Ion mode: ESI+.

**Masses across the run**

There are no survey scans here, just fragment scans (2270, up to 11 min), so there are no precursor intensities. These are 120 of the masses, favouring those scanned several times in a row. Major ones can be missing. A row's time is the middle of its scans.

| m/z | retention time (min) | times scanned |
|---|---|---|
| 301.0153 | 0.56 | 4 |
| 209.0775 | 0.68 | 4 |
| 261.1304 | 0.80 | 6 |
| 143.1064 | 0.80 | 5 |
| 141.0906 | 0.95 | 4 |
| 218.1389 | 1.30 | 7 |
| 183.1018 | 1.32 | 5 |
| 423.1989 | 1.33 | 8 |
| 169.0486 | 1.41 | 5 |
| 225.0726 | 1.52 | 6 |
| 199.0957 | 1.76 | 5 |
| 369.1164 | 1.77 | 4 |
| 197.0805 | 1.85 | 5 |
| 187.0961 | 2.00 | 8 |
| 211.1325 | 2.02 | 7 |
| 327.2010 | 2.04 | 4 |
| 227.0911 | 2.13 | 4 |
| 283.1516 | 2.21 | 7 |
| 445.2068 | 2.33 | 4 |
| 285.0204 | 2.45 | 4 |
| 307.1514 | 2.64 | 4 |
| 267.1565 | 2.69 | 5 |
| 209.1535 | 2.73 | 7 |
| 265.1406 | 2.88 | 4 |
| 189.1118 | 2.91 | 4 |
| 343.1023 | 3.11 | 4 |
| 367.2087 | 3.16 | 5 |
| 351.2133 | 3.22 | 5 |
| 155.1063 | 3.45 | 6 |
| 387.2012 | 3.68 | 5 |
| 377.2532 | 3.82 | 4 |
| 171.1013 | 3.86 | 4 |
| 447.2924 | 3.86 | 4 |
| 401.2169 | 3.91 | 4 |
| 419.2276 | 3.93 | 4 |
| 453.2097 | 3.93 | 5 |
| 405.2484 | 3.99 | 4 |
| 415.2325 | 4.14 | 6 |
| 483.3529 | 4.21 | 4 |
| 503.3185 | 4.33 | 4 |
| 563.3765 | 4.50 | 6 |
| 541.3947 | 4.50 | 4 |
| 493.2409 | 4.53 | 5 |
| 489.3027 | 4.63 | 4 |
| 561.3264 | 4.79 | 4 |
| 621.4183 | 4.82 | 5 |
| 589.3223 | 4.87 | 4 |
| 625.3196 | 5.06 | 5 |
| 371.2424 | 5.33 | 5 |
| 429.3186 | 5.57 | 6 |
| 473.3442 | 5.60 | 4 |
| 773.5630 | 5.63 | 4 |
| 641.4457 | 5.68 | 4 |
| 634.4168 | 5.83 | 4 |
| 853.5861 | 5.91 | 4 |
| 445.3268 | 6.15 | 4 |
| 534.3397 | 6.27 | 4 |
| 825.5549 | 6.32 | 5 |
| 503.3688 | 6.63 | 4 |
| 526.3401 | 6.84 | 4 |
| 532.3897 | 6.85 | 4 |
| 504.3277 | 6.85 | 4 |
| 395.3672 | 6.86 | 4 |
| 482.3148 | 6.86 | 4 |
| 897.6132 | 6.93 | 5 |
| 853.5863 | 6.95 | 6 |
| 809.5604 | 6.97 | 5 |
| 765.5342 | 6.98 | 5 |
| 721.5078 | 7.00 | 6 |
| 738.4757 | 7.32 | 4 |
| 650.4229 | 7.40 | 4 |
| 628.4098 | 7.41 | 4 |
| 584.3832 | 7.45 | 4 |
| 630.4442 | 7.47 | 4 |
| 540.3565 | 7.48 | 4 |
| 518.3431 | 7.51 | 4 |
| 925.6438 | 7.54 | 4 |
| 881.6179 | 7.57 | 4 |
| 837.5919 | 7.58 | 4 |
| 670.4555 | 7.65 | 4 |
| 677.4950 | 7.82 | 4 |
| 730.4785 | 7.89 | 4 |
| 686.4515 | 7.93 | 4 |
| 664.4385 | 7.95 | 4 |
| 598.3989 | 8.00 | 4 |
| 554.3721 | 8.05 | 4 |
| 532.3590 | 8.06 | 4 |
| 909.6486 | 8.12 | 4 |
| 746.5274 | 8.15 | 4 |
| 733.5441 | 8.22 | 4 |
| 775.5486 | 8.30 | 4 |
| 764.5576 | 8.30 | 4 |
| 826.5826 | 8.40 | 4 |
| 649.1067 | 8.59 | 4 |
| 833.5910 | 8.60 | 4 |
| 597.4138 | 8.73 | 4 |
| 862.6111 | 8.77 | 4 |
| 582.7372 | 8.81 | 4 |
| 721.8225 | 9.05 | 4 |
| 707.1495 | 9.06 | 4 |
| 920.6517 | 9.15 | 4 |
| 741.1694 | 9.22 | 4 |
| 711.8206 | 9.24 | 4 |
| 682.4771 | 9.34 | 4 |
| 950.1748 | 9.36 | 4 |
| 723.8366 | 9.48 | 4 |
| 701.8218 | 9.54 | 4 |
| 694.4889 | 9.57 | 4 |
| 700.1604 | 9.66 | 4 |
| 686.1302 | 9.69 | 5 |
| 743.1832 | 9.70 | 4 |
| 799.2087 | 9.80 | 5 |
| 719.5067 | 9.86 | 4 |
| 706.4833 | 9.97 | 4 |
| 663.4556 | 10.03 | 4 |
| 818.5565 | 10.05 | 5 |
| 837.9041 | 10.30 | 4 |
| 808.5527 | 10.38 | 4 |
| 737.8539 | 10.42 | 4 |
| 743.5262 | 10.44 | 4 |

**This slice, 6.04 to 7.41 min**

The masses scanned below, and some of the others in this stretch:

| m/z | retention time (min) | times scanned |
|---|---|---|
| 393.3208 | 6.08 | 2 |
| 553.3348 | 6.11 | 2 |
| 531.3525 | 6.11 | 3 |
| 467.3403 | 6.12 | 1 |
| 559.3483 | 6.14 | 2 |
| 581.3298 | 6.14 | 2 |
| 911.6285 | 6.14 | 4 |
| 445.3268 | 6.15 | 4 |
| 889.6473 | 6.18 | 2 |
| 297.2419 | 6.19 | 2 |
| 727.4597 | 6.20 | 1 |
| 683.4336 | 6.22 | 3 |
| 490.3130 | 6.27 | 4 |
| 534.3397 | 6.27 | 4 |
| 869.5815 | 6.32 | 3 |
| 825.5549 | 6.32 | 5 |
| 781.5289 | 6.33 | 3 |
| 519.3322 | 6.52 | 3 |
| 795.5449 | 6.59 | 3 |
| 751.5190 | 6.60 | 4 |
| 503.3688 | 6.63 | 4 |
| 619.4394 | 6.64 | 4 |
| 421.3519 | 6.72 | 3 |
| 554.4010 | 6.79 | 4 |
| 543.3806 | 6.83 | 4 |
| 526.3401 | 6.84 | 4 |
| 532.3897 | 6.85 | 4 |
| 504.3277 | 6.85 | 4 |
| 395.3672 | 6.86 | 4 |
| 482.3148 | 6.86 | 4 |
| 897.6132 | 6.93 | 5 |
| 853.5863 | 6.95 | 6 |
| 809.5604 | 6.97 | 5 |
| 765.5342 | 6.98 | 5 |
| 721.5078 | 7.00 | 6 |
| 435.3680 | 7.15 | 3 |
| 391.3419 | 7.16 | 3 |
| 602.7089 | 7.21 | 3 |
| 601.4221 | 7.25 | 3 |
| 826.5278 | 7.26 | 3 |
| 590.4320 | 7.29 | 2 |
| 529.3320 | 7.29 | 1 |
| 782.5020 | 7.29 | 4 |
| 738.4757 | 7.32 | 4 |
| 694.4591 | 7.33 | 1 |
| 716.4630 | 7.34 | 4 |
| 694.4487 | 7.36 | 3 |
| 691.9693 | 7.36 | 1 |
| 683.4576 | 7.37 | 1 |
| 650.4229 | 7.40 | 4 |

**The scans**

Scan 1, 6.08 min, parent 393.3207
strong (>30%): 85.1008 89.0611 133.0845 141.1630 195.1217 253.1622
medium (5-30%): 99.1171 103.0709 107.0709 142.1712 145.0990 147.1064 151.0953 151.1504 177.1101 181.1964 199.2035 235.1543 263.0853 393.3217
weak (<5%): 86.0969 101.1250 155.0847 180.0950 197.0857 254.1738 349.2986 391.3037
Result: Tentative composition C21H45O6+. Another ion of the same compound would help confirm this. (p = 0.54).
Annotated peaks:
393.3217 = C21H45O6+ precursor
235.1543 = C11H23O5+ loss of C10H22O
195.1217 = C8H19O5+ loss of C13H26O
151.0953 = C6H15O4+
141.1630 = C10H21+
107.0709 = C4H11O3+
99.1171 = C7H15+
85.1008 = C6H13+

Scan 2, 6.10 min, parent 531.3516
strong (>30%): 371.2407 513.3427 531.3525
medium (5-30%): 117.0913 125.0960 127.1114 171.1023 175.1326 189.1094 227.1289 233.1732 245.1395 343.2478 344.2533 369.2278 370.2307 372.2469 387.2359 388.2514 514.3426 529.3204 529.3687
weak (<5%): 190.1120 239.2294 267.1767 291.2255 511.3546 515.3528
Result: Tentative composition C28H51O9+. (p = 0.52).
Annotated peaks:
531.3525 = C28H51O9+ precursor
513.3427 = C28H49O8+ loss of H2O
387.2359 = C20H35O7+ loss of C8H16O2
371.2407 = C20H35O6+ loss of C8H16O3
369.2278 = C20H33O6+ loss of C8H18O3
343.2478 = C19H35O5+ loss of C9H16O4
233.1732 = C12H25O4+
175.1326 = C9H19O3+
127.1114 = C8H15O+
125.0960 = C8H13O+
117.0913 = C6H13O2+

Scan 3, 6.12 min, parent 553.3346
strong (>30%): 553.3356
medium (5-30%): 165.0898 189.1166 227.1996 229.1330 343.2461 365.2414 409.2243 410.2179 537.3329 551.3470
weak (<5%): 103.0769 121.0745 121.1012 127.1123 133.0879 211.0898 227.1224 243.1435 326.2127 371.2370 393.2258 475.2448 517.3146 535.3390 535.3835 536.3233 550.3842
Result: Tentative composition C30H49O9+. This scan alone may not settle the call.

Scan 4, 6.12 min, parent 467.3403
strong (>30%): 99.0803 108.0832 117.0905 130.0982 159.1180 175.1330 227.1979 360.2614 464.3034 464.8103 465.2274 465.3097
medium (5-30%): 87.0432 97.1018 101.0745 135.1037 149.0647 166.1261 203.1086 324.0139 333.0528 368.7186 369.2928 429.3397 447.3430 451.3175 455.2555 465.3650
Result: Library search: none. No formula scored well. Small ions: 99.0803 C6H11O+, 87.0432 C4H7O2+.

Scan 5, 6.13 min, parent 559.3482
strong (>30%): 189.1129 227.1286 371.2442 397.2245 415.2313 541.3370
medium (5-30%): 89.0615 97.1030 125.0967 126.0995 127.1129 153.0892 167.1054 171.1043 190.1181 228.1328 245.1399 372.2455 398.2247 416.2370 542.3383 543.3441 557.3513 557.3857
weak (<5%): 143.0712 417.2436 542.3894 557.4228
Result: Tentative composition C29H51O10+. This scan alone may not settle the call.

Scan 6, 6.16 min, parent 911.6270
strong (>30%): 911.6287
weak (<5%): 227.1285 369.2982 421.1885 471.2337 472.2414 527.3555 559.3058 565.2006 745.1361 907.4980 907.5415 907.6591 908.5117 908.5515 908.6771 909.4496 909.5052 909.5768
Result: The ion is C45H92NaO16+. Another ion of the same compound would help confirm this.

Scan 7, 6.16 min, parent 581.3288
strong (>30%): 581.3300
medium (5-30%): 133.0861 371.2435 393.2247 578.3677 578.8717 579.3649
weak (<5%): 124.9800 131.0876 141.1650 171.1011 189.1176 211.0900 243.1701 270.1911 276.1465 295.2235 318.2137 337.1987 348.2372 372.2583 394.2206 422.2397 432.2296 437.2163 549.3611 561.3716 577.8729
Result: The ion is C29H50NaO10+. This scan alone may not settle the call.

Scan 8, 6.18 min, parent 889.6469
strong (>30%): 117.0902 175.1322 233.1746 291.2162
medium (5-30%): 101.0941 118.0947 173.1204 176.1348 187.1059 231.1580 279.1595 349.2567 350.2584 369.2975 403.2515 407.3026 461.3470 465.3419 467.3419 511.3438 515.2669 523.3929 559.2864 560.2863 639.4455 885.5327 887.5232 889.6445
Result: [M+H]+ of C45H92O16; best candidate, uncertain: CC(O)COC(C)COC(C)COC(C)COC(C)COC(C)COC(C)COC(C)COC(C)COC(C)COC(C)COC(C)COC(C)COC(C)COC(C)CO. (p = 0.66). Likely class: Organooxygen compounds.
Ranked candidates for C45H92O16 [M+H]+:
CC(O)COC(C)COC(C)COC(C)COC(C)COC(C)COC(C)COC(C)COC(C)COC(C)COC(C)COC(C)COC(C)COC(C)COC(C)CO (0.66)
not listed (0.34)
Annotated peaks:
889.6445 = C45H93O16+ precursor
465.3419 = C24H49O8+
461.3470 = C25H49O7+
349.2567 = C18H37O6+
291.2162 = C15H31O5+
279.1595 = C16H23O4+
233.1746 = C12H25O4+
231.1580 = C12H23O4+
175.1322 = C9H19O3+
117.0902 = C6H13O2+

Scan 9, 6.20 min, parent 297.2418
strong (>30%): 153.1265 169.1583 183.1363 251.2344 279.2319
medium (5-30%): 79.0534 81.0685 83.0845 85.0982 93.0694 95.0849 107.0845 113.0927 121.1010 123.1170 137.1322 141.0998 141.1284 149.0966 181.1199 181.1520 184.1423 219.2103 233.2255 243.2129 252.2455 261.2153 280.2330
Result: Ion C18H33O3+, likely [M+H]+ of C18H32O3; structure open. (p = 0.83).
Annotated peaks:
279.2319 = C18H31O2+ loss of H2O
233.2255 = C17H29+ loss of CH2O2 + H2O
219.2103 = C16H27+ loss of C2H6O3
169.1583 = C11H21O+ loss of C7H12O2
153.1265 = C10H17O+ loss of C8H16O2
149.0966 = C10H13O+
137.1322 = C10H17+ loss of C8H16O3
123.1170 = C9H15+ loss of C9H18O3
121.1010 = C9H13+ loss of C9H20O3
107.0845 = C8H11+ loss of C10H22O3
95.0849 = C7H11+
93.0694 = C7H9+
83.0845 = C6H11+
79.0534 = C6H7+

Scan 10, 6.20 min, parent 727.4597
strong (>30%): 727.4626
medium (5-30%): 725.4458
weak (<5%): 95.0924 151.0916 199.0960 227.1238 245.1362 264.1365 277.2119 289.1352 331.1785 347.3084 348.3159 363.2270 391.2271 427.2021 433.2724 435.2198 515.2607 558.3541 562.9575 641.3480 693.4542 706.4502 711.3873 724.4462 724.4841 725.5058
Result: Tentative composition C39H67O12+. This scan alone may not settle the call.

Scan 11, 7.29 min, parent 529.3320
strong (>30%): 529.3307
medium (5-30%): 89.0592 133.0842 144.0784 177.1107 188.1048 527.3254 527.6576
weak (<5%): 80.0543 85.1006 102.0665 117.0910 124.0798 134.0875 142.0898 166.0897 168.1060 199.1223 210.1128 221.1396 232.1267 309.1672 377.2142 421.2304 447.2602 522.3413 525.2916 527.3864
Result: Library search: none. No formula scored well. Small ions: 117.0910 C6H13O2+, 89.0592 C4H9O2+, 85.1006 C6H13+.

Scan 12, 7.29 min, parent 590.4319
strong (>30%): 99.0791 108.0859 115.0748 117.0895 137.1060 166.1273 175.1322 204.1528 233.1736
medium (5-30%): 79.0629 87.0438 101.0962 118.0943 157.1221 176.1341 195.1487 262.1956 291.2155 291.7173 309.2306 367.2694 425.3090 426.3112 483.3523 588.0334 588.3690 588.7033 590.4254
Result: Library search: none. No formula scored well. Small ions: 157.1221 C9H17O2+, 101.0962 C6H13O+, 87.0438 C4H7O2+.

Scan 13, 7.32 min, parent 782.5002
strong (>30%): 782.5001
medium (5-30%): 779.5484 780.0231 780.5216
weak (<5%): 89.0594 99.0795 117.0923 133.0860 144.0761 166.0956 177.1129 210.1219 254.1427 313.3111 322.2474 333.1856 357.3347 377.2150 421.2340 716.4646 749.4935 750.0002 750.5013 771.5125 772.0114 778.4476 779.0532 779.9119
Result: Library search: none. No formula scored well. Small ions: 133.0860 C6H13O3+, 89.0594 C4H9O2+.

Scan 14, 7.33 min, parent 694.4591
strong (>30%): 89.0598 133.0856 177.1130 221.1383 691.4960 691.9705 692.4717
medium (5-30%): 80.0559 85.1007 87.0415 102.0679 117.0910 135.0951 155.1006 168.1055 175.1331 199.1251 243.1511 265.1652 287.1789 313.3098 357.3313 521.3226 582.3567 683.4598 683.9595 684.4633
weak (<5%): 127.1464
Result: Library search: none. No formula scored well. Small ions: 133.0856 C6H13O3+, 117.0910 C6H13O2+, 89.0598 C4H9O2+, 85.1007 C6H13+.

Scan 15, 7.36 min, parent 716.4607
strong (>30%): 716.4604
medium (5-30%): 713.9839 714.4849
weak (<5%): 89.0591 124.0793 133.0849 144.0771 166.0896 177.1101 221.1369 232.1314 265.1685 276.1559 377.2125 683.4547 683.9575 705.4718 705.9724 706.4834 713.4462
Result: Tentative composition C34H70NO12S+. This scan alone may not settle the call.

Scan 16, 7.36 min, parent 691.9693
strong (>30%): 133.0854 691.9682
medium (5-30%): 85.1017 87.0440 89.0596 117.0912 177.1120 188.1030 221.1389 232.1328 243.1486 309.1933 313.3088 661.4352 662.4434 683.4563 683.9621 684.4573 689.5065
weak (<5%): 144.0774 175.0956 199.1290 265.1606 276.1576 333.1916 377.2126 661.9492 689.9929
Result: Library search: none. No formula scored well. Small ions: 117.0912 C6H13O2+, 89.0596 C4H9O2+, 87.0440 C4H7O2+, 85.1017 C6H13+.

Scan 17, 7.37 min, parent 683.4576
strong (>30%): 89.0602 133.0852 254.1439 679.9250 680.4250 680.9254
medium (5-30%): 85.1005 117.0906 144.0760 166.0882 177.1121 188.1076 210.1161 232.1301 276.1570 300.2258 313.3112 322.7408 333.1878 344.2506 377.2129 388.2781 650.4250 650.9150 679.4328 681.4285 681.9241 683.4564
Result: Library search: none. No formula scored well. Small ions: 144.0760 C5H10N3O2+, 117.0906 C6H13O2+, 89.0602 C4H9O2+, 85.1005 C6H13+.

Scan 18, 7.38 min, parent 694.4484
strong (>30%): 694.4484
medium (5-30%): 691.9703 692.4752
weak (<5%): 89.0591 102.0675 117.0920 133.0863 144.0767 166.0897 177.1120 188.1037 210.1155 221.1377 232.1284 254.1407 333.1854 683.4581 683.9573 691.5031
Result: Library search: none. No formula scored well. Small ions: 144.0767 C5H10N3O2+, 133.0863 C6H13O3+, 89.0591 C4H9O2+.

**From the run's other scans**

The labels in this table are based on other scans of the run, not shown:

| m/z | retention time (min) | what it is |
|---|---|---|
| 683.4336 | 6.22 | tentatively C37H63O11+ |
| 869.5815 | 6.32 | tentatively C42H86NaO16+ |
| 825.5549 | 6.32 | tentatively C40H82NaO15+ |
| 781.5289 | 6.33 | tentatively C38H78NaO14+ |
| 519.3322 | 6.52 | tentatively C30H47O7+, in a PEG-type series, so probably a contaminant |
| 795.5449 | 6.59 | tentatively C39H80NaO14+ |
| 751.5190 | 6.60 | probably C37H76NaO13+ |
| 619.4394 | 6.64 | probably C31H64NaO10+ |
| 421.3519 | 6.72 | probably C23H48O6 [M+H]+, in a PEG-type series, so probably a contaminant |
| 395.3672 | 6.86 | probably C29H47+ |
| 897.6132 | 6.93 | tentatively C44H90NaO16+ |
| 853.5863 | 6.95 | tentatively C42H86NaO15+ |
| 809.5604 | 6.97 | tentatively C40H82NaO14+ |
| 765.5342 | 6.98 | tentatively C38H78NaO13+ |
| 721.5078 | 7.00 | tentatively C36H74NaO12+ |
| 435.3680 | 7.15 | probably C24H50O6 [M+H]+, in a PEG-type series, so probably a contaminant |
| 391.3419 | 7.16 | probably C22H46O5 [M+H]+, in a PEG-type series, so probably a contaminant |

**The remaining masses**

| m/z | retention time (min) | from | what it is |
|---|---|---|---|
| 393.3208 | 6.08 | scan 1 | tentatively C21H45O6+ |
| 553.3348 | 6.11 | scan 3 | tentatively C30H49O9+ |
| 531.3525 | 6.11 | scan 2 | tentatively C28H51O9+ |
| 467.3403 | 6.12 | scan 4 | unassigned |
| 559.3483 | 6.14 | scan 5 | tentatively C29H51O10+ |
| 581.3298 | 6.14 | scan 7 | probably C29H50NaO10+ |
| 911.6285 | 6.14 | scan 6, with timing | probably [M+Na]+ of the molecule that gives 889.6473 (C45H92O16), usually a lab contaminant |
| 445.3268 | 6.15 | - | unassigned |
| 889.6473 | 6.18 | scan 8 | tentatively CC(O)COC(C)COC(C)COC(C)COC(C)COC(C)COC(C)COC(C)COC(C)COC(C)COC(C)COC(C)COC(C)COC(C)COC(C)CO, C45H92O16 [M+H]+, usually a lab contaminant |
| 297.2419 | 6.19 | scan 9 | probably C18H32O3 [M+H]+ |
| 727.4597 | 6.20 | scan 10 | tentatively C39H67O12+ |
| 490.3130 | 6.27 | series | probably a PEG-type polymer or detergent, one of a series with steps of C2H4O |
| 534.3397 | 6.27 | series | probably a PEG-type polymer or detergent, one of a series with steps of C2H4O |
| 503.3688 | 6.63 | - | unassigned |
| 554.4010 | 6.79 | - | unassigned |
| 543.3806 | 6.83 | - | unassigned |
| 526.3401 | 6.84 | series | probably a PEG-type polymer or detergent, one of a series with steps of C2H4O |
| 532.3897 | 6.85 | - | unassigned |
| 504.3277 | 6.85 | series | probably a PEG-type polymer or detergent, one of a series with steps of C2H4O |
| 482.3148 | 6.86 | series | probably a PEG-type polymer or detergent, one of a series with steps of C2H4O |
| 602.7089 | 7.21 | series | probably a PEG-type polymer or detergent, one of a series with steps of C2H4O |
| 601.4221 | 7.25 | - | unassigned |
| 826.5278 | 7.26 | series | probably a PEG-type polymer or detergent, one of a series with steps of C2H4O |
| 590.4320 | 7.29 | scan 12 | unassigned |
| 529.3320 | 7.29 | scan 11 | unassigned |
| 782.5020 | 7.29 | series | probably a PEG-type polymer or detergent, one of a series with steps of C2H4O |
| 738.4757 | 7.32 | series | probably a PEG-type polymer or detergent, one of a series with steps of C2H4O |
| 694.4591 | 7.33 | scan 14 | unassigned |
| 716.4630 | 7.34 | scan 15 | tentatively C34H70NO12S+, in a PEG-type series, so probably a contaminant |
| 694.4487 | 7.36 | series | probably a PEG-type polymer or detergent, one of a series with steps of C2H4O |
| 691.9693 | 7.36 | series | probably a PEG-type polymer or detergent, one of a series with steps of C2H4O |
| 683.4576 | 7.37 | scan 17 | unassigned |
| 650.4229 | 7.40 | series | probably a PEG-type polymer or detergent, one of a series with steps of C2H4O |

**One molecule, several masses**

- At 6.18 min, 2 masses probably come from one molecule, tentatively CC(O)COC(C)COC(C)COC(C)COC(C)COC(C)COC(C)COC(C)COC(C)COC(C)COC(C)COC(C)COC(C)COC(C)COC(C)CO (C45H92O16), usually a lab contaminant: 889.6473 [M+H]+ and 911.6285 [M+Na]+.